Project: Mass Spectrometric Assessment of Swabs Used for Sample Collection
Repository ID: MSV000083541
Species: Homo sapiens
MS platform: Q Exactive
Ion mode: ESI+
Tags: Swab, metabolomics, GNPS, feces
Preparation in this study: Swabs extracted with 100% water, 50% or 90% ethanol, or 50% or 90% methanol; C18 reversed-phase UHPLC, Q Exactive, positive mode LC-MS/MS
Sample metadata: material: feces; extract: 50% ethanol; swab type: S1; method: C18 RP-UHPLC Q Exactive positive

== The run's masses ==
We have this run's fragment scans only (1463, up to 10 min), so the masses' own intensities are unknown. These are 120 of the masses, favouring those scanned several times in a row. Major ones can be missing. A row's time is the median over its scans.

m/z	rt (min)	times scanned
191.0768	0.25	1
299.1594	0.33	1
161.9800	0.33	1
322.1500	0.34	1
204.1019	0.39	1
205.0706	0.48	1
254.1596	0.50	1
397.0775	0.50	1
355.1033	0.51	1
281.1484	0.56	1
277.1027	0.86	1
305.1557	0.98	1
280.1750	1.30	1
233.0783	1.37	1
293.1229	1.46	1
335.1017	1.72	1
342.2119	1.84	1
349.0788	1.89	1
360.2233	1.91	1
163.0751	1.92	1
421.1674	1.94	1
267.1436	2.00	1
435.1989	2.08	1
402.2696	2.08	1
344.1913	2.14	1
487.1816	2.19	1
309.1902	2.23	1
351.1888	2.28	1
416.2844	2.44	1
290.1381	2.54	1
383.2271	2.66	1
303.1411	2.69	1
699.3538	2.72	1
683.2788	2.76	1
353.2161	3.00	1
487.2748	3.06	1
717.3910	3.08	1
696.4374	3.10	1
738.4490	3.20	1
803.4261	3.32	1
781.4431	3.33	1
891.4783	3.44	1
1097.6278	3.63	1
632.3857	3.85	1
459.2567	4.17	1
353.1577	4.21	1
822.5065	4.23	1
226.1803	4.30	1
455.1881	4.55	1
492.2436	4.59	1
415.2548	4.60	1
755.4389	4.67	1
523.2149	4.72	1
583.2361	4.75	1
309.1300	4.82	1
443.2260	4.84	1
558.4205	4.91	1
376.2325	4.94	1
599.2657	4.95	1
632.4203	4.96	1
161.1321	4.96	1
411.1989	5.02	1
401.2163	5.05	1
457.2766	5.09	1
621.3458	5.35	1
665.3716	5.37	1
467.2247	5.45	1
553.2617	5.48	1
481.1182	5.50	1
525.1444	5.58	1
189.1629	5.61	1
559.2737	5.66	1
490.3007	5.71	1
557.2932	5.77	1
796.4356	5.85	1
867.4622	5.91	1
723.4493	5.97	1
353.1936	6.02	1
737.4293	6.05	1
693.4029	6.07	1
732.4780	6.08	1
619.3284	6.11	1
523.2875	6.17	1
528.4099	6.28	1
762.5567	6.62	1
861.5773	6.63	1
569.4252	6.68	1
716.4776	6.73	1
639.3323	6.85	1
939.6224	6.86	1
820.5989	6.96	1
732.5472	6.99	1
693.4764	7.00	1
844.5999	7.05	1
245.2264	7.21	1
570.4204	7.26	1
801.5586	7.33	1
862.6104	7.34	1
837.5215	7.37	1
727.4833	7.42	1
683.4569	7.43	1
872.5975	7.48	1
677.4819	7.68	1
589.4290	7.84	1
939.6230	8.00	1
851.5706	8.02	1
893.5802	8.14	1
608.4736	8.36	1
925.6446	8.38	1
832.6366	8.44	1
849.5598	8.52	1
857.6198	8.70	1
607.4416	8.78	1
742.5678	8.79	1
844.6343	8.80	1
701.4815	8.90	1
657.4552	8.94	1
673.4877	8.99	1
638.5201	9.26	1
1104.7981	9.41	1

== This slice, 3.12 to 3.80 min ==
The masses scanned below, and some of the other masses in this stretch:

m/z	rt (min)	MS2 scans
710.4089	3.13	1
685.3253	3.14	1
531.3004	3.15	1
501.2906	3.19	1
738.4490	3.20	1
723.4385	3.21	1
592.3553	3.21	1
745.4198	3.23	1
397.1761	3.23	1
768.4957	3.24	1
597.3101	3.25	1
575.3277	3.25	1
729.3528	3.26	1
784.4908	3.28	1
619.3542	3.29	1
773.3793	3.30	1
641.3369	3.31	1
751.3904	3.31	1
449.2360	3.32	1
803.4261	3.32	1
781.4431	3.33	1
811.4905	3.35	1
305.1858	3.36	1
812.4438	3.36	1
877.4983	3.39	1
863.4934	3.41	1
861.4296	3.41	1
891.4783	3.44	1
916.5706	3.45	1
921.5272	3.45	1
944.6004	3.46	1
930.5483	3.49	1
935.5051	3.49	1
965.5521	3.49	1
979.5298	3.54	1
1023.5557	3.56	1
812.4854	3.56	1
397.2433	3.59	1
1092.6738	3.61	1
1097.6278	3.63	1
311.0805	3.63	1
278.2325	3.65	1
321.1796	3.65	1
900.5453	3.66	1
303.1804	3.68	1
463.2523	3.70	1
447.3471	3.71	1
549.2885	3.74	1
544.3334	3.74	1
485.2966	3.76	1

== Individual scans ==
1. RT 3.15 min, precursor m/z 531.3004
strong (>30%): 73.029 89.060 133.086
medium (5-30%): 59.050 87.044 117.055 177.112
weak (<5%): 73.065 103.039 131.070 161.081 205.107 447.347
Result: Ion C23H47O13+, likely [M+H]+ of C23H46O13; structure open. Estimated probability 0.97.
Assigned peaks: 59.050 C3H7O+ | 73.029 C3H5O2+ | 87.044 C4H7O2+ | 89.060 C4H9O2+ | 103.039 C4H7O3+ | 117.055 C5H9O3+
Structure candidates for C23H46O13 [M+H]+, most likely first: 0.30 COC(=O)COCCOCCOCCOCCOCCOCCOCCOCCOCCOCCO | 0.27 O=C(O)CCOCCOCCOCCOCCOCCOCCOCCOCCOCCOCCO | 0.43 something else

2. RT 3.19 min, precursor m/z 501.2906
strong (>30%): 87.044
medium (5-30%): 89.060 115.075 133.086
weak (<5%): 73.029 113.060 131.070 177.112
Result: Composition C22H45O12+; not identified further. Estimated probability 0.95.
Assigned peaks: 87.044 C4H7O2+ | 89.060 C4H9O2+ | 115.075 C6H11O2+

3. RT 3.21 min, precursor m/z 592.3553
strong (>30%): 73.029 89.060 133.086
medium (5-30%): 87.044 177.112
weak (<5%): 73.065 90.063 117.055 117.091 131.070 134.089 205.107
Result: Ion C25H54NO14+, likely [M+NH4]+ of C25H50O14; structure open. Estimated probability 0.98. Class: Carboxylic acids and derivatives.
Assigned peaks: 73.029 C3H5O2+ | 87.044 C4H7O2+ | 89.060 C4H9O2+ | 205.107 C9H17O5+
Structure candidates for C25H50O14 [M+NH4]+, most likely first: 0.19 O=COCCOCCOCCOCCOCCOCCOCCOCCOCCOCCOCCOCCO (in silico) | 0.05 COC(=O)COCCOCCOCCOCCOCCOCCOCCOCCOCCOCCOCCO | 0.04 O=C(O)CCOCCOCCOCCOCCOCCOCCOCCOCCOCCOCCOCCO | 0.72 something else

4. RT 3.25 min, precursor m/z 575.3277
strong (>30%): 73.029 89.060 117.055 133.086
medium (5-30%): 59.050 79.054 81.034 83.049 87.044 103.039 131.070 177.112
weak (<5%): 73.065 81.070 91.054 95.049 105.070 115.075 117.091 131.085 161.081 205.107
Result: Elutes with scan 3, and together they fit one molecule, C25H50O14, as [M+NH4]+ there and [M+H]+ here. The ion is then C25H51O14+.
Assigned peaks: 59.050 C3H7O+ | 73.029 C3H5O2+ | 79.054 C6H7+ | 81.034 C5H5O+ | 83.049 C5H7O+ | 87.044 C4H7O2+ | 89.060 C4H9O2+ | 95.049 C6H7O+ | 103.039 C4H7O3+ | 117.055 C5H9O3+ | 131.070 C6H11O3+ | 161.081 C7H13O4+

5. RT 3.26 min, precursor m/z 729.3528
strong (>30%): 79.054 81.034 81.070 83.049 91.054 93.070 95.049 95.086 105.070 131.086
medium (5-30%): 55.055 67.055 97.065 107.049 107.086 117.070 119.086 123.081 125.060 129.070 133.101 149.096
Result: Level 4: C32H56O18 | [M+H]+.
Assigned peaks: 55.055 C4H7+ | 67.055 C5H7+ | 79.054 C6H7+ | 81.034 C5H5O+ | 81.070 C6H9+ | 83.049 C5H7O+ | 91.054 C7H7+ | 93.070 C7H9+ | 95.049 C6H7O+ | 95.086 C7H11+ | 97.065 C6H9O+ | 105.070 C8H9+ | 107.049 C7H7O+ | 107.086 C8H11+ | 117.070 C9H9+ | 119.086 C9H11+ | 123.081 C8H11O+ | 125.060 C7H9O2+ | 129.070 C10H9+ | 131.086 C10H11+ | 149.096 C10H13O+

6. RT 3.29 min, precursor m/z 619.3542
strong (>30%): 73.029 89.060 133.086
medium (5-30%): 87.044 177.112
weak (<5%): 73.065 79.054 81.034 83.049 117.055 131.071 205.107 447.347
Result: Composition C27H55O15+; not identified further. Estimated probability 0.94.
Assigned peaks: 73.029 C3H5O2+ | 87.044 C4H7O2+ | 89.060 C4H9O2+

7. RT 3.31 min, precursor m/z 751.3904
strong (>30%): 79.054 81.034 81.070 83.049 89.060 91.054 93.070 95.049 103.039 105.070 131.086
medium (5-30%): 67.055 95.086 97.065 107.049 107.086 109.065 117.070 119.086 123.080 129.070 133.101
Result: Ranked ion formulas (unconfirmed): C39H59O14+, score 0.57. The first would be C39H58O14 as [M+H]+. Assuming C39H59O14+: assigned ions: 131.086 C10H11+, 129.070 C10H9+, 123.080 C8H11O+, 119.086 C9H11+, 117.070 C9H9+, 109.065 C7H9O+, 107.086 C8H11+, 107.049 C7H7O+, 105.070 C8H9+, 103.039 C4H7O3+, 97.065 C6H9O+, 95.086 C7H11+, 95.049 C6H7O+, 93.070 C7H9+, 91.054 C7H7+, 89.060 C4H9O2+, 83.049 C5H7O+, 81.070 C6H9+, 81.034 C5H5O+, 79.054 C6H7+, 67.055 C5H7+. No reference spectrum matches.

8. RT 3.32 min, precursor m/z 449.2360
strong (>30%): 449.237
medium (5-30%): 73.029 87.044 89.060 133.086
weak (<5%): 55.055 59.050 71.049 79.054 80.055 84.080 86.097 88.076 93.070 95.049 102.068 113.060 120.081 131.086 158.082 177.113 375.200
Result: Small ions: 95.049 C6H7O+, 89.060 C4H9O2+, 88.076 C4H10NO+, 87.044 C4H7O2+, 86.097 C5H12N+, 73.029 C3H5O2+, 71.049 C4H7O+, 59.050 C3H7O+. Formula: undetermined. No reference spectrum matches.

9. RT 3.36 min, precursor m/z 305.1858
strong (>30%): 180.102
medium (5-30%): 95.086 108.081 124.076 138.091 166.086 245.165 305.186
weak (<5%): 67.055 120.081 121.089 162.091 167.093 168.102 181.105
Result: Composition C17H25N2O3+; not identified further. Estimated probability 0.98.
Assigned peaks: 95.086 C7H11+ | 108.081 C7H10N+ | 124.076 C7H10NO+ | 138.091 C8H12NO+ | 166.086 C9H12NO2+ | 168.102 C9H14NO2+ | 180.102 C10H14NO2+ | 245.165 C15H21N2O+ | 305.186 C17H25N2O3+ precursor

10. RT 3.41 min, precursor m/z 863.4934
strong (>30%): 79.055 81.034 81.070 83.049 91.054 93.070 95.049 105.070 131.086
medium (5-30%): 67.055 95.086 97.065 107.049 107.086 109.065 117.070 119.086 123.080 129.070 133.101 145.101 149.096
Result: Small ions: 149.096 C10H13O+, 145.101 C11H13+, 131.086 C10H11+, 129.070 C10H9+, 123.080 C8H11O+, 119.086 C9H11+, 117.070 C9H9+, 109.065 C7H9O+, 107.086 C8H11+, 107.049 C7H7O+, 105.070 C8H9+, 97.065 C6H9O+, 95.086 C7H11+, 95.049 C6H7O+, 93.070 C7H9+, 91.054 C7H7+, 83.049 C5H7O+, 81.070 C6H9+, 81.034 C5H5O+, 79.055 C6H7+, 67.055 C5H7+. Formula: undetermined. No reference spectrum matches.

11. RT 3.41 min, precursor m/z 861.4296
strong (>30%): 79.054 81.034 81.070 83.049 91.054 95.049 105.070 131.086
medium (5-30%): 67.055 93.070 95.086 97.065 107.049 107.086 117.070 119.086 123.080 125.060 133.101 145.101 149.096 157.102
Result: Level 4: C46H60N4O12 | [M+H]+.
Assigned peaks: 67.055 C5H7+ | 79.054 C6H7+ | 81.034 C5H5O+ | 81.070 C6H9+ | 83.049 C5H7O+ | 91.054 C7H7+ | 93.070 C7H9+ | 95.049 C6H7O+ | 95.086 C7H11+ | 97.065 C6H9O+ | 105.070 C8H9+ | 107.049 C7H7O+ | 107.086 C8H11+ | 117.070 C9H9+ | 119.086 C9H11+ | 123.080 C8H11O+ | 125.060 C7H9O2+ | 131.086 C10H11+ | 145.101 C11H13+ | 149.096 C10H13O+ | 157.102 C12H13+

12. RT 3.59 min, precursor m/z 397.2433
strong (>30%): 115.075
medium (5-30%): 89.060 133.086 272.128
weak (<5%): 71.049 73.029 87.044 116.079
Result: Ranked ion formulas (unconfirmed): C18H37O9+, score 0.72. The first would be C18H36O9 as [M+H]+. Assuming C18H37O9+: fragment formulas: 115.075 C6H11O2+, 89.060 C4H9O2+, 71.049 C4H7O+. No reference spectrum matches.

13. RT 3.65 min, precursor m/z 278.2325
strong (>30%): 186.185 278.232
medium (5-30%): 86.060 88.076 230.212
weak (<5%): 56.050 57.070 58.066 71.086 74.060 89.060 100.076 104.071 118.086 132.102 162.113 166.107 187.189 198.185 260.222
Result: Composition C14H32NO4+; not identified further. Estimated probability 0.97. Class: Organonitrogen compounds.
Assigned peaks: 56.050 C3H6N+ | 57.070 C4H9+ | 58.066 C3H8N+ | 74.060 C3H8NO+ | 86.060 C4H8NO+ | 88.076 C4H10NO+ | 104.071 C4H10NO2+ | 132.102 C6H14NO2+ | 162.113 C7H16NO3+ | 166.107 C6H16NO4+ | 186.185 C11H24NO+ | 230.212 C13H28NO2+ | 260.222 C14H30NO3+ | 278.232 C14H32NO4+ precursor

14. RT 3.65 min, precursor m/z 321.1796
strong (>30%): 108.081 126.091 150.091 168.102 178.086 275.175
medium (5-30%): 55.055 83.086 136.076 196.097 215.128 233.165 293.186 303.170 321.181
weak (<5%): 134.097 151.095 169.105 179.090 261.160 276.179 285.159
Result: Ion C17H25N2O4+, likely [M+H]+ of C17H24N2O4; structure open. Estimated probability 0.92.
Assigned peaks: 55.055 C4H7+ | 83.086 C6H11+ | 108.081 C7H10N+ | 126.091 C7H12NO+ | 134.097 C9H12N+ | 136.076 C8H10NO+ | 150.091 C9H12NO+ | 168.102 C9H14NO2+ | 178.086 C10H12NO2+ | 196.097 C10H14NO3+ | 215.128 C11H19O4+ | 233.165 C14H21N2O+ | 261.160 C15H21N2O2+ | 275.175 C16H23N2O2+ | 285.159 C17H21N2O2+ | 293.186 C16H25N2O3+ | 303.170 C17H23N2O3+ | 321.181 C17H25N2O4+ precursor

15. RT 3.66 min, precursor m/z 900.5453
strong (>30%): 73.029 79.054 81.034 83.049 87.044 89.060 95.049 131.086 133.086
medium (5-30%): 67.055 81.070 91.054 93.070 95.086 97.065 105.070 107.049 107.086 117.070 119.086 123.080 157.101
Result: Small ions: 157.101 C12H13+, 131.086 C10H11+, 123.080 C8H11O+, 119.086 C9H11+, 117.070 C9H9+, 107.086 C8H11+, 107.049 C7H7O+, 105.070 C8H9+, 97.065 C6H9O+, 95.086 C7H11+, 95.049 C6H7O+, 93.070 C7H9+, 91.054 C7H7+, 89.060 C4H9O2+, 87.044 C4H7O2+, 83.049 C5H7O+, 81.070 C6H9+, 81.034 C5H5O+, 79.054 C6H7+, 73.029 C3H5O2+, 67.055 C5H7+. Formula: undetermined. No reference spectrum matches.

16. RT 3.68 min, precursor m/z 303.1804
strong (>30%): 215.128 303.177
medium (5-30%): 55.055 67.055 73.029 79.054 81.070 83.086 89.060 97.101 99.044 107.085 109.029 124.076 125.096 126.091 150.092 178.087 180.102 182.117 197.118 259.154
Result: Ion C15H27O6+, likely [M+H]+ of C15H26O6; structure open. A better scan would help confirm this. Estimated probability 0.82.
Assigned peaks: 55.055 C4H7+ | 67.055 C5H7+ | 73.029 C3H5O2+ | 79.054 C6H7+ | 81.070 C6H9+ | 83.086 C6H11+ | 89.060 C4H9O2+ | 97.101 C7H13+ | 99.044 C5H7O2+ | 107.085 C8H11+ | 109.029 C6H5O2+ | 125.096 C8H13O+ | 197.118 C11H17O3+ | 215.128 C11H19O4+ | 259.154 C13H23O5+
Structure candidates for C15H26O6 [M+H]+, most likely first: 0.14 O=C1CCCCCCCC(=O)OCCOCCOCCO1 (in silico) | 0.86 something else

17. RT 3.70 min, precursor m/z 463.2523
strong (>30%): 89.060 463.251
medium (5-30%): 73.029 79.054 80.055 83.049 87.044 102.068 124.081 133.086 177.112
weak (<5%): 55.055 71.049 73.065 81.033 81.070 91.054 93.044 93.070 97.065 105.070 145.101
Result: Small ions: 93.070 C7H9+, 89.060 C4H9O2+, 87.044 C4H7O2+, 83.049 C5H7O+, 81.070 C6H9+, 81.033 C5H5O+, 79.054 C6H7+, 73.065 C4H9O+, 73.029 C3H5O2+. Ranked ion formulas (unconfirmed): C22H39O10+, score 0.45. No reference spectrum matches.

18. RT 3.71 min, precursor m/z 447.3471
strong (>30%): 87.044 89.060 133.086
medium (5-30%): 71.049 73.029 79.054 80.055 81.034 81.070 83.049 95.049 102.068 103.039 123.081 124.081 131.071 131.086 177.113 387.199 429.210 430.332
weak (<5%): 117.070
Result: Small ions: 131.086 C10H11+, 131.071 C6H11O3+, 123.081 C8H11O+, 103.039 C4H7O3+, 95.049 C6H7O+, 89.060 C4H9O2+, 87.044 C4H7O2+, 83.049 C5H7O+, 81.070 C6H9+, 81.034 C5H5O+, 79.054 C6H7+, 73.029 C3H5O2+, 71.049 C4H7O+. Formula: undetermined. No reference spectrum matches.

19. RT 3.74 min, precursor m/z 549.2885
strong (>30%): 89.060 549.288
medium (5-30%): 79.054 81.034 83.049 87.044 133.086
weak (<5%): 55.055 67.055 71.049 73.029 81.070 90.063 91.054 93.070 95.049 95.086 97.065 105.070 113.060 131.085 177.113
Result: Tentatively O=C(CCCCCCC(=O)OCCOCCOCCOCCO)OCCOCCOCCOCCO (C24H46O12, [M+Na]+). This ion alone may not settle the call. Estimated probability 0.64.
Assigned peaks: 55.055 C4H7+ | 67.055 C5H7+ | 71.049 C4H7O+ | 73.029 C3H5O2+ | 79.054 C6H7+ | 81.034 C5H5O+ | 81.070 C6H9+ | 83.049 C5H7O+ | 87.044 C4H7O2+ | 89.060 C4H9O2+ | 91.054 C7H7+ | 93.070 C7H9+ | 95.049 C6H7O+ | 95.086 C7H11+ | 97.065 C6H9O+ | 105.070 C8H9+ | 113.060 C6H9O2+ | 131.085 C10H11+ | 549.288 C24H46NaO12+ precursor

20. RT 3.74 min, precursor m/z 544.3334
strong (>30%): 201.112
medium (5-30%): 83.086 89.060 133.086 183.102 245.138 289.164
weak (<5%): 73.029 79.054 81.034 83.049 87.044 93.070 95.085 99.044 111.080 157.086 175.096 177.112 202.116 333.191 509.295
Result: Comes out with scan 19, and the two masses fit one molecule, C24H46O12, as [M+Na]+ there and [M+NH4]+ here. Tentatively O=C(CCCCCCC(=O)OCCOCCOCCOCCO)OCCOCCOCCOCCO (C24H46O12, [M+NH4]+). Estimated probability 0.61.
Assigned peaks: 83.086 C6H11+ | 89.060 C4H9O2+ | 111.080 C7H11O+ | 183.102 C10H15O3+ | 201.112 C10H17O4+ | 245.138 C12H21O5+ | 289.164 C14H25O6+
Structure candidates for C24H46O12 [M+NH4]+, most likely first: 0.61 O=C(CCCCCCC(=O)OCCOCCOCCOCCO)OCCOCCOCCOCCO | 0.39 something else

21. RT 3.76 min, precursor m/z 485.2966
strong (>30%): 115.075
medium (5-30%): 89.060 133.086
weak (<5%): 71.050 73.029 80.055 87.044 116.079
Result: Small ions: 115.075 C6H11O2+, 89.060 C4H9O2+. Ranked ion formulas (unconfirmed): C23H41N4O7+, score 0.36. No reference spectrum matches.

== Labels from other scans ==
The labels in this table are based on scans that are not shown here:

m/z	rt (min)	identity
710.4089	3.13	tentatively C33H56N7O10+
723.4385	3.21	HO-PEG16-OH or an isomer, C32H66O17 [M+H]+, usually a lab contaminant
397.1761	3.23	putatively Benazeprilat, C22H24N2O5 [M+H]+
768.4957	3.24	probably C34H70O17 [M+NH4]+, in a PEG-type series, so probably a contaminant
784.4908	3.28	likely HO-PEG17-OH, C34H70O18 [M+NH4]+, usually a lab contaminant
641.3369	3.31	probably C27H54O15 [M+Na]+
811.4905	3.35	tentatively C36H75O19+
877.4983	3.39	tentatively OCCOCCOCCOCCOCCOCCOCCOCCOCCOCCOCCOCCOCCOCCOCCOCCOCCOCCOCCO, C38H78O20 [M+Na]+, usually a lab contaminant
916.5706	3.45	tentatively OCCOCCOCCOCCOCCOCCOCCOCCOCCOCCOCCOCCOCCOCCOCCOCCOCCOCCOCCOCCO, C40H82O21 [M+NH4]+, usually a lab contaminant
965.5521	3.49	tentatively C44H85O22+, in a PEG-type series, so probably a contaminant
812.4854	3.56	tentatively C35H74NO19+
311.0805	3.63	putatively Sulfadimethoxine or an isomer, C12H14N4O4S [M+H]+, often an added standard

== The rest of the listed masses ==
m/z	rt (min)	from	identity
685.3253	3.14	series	likely a PEG-type polymer or detergent, in a series 44.026 Da apart in neutral mass
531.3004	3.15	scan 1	probably C23H46O13 [M+H]+, in a PEG-type series, so probably a contaminant
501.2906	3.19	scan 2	C22H45O12+
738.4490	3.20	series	likely a PEG-type polymer or detergent, in a series 44.026 Da apart in neutral mass
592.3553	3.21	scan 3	probably C25H50O14 [M+NH4]+
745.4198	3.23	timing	probably [M+Na]+ of the molecule that gives 723.4385 (HO-PEG16-OH or an isomer), usually a lab contaminant
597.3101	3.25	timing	probably [M+Na]+ of the molecule that gives 592.3553 (C25H50O14)
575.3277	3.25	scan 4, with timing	probably [M+H]+ of the molecule that gives 592.3553 (C25H50O14)
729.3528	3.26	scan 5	probably C32H56O18 [M+H]+, in a PEG-type series, so probably a contaminant
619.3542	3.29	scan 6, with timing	probably [M+H]+ of the molecule that gives 641.3369 (C27H54O15)
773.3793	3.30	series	likely a PEG-type polymer or detergent, in a series 44.026 Da apart in neutral mass
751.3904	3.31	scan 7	unlabelled
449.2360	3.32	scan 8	unlabelled
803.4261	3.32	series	likely a PEG-type polymer or detergent, in a series 44.026 Da apart in neutral mass
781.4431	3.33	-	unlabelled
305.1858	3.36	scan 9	C17H25N2O3+
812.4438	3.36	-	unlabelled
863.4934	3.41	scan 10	unlabelled
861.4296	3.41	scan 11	probably C46H60N4O12 [M+H]+
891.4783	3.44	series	likely a PEG-type polymer or detergent, in a series 44.026 Da apart in neutral mass
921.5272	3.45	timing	probably [M+Na]+ of the molecule that gives 916.5706 (C40H82O21), usually a lab contaminant
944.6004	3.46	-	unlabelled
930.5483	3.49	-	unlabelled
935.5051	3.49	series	likely a PEG-type polymer or detergent, in a series 44.026 Da apart in neutral mass
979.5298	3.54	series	likely a PEG-type polymer or detergent, in a series 44.026 Da apart in neutral mass
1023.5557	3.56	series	likely a PEG-type polymer or detergent, in a series 44.026 Da apart in neutral mass
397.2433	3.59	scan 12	unlabelled
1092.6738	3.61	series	likely a PEG-type polymer or detergent, in a series 44.026 Da apart in neutral mass
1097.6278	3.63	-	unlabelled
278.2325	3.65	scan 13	C14H32NO4+
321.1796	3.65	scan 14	probably C17H24N2O4 [M+H]+
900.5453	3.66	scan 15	unlabelled
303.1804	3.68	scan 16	probably C15H26O6 [M+H]+
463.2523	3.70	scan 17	unlabelled
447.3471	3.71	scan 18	unlabelled
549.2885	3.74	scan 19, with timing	probably [M+Na]+ of the molecule that gives 544.3334 (tentatively O=C(CCCCCCC(=O)OCCOCCOCCOCCO)OCCOCCOCCOCCO), usually a lab contaminant
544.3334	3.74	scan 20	tentatively O=C(CCCCCCC(=O)OCCOCCOCCOCCO)OCCOCCOCCOCCO, C24H46O12 [M+NH4]+, usually a lab contaminant
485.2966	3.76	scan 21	unlabelled

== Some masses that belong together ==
- At 3.21 min, 2 masses probably come from one molecule, HO-PEG16-OH or an isomer (C32H66O17), usually a lab contaminant: 723.4385 [M+H]+ and 745.4198 [M+Na]+.
- At 3.21 min, 3 masses probably come from one molecule, C25H50O14: 592.3553 [M+NH4]+, 575.3277 [M+H]+ and 597.3101 [M+Na]+.
- At 3.31 min, 2 masses probably come from one molecule, C27H54O15: 641.3369 [M+Na]+ and 619.3542 [M+H]+.
- At 3.45 min, 2 masses probably come from one molecule, tentatively OCCOCCOCCOCCOCCOCCOCCOCCOCCOCCOCCOCCOCCOCCOCCOCCOCCOCCOCCOCCO (C40H82O21), usually a lab contaminant: 916.5706 [M+NH4]+ and 921.5272 [M+Na]+.
- At 3.74 min, 2 masses probably come from one molecule, tentatively O=C(CCCCCCC(=O)OCCOCCOCCOCCO)OCCOCCOCCOCCO (C24H46O12), usually a lab contaminant: 544.3334 [M+NH4]+ and 549.2885 [M+Na]+.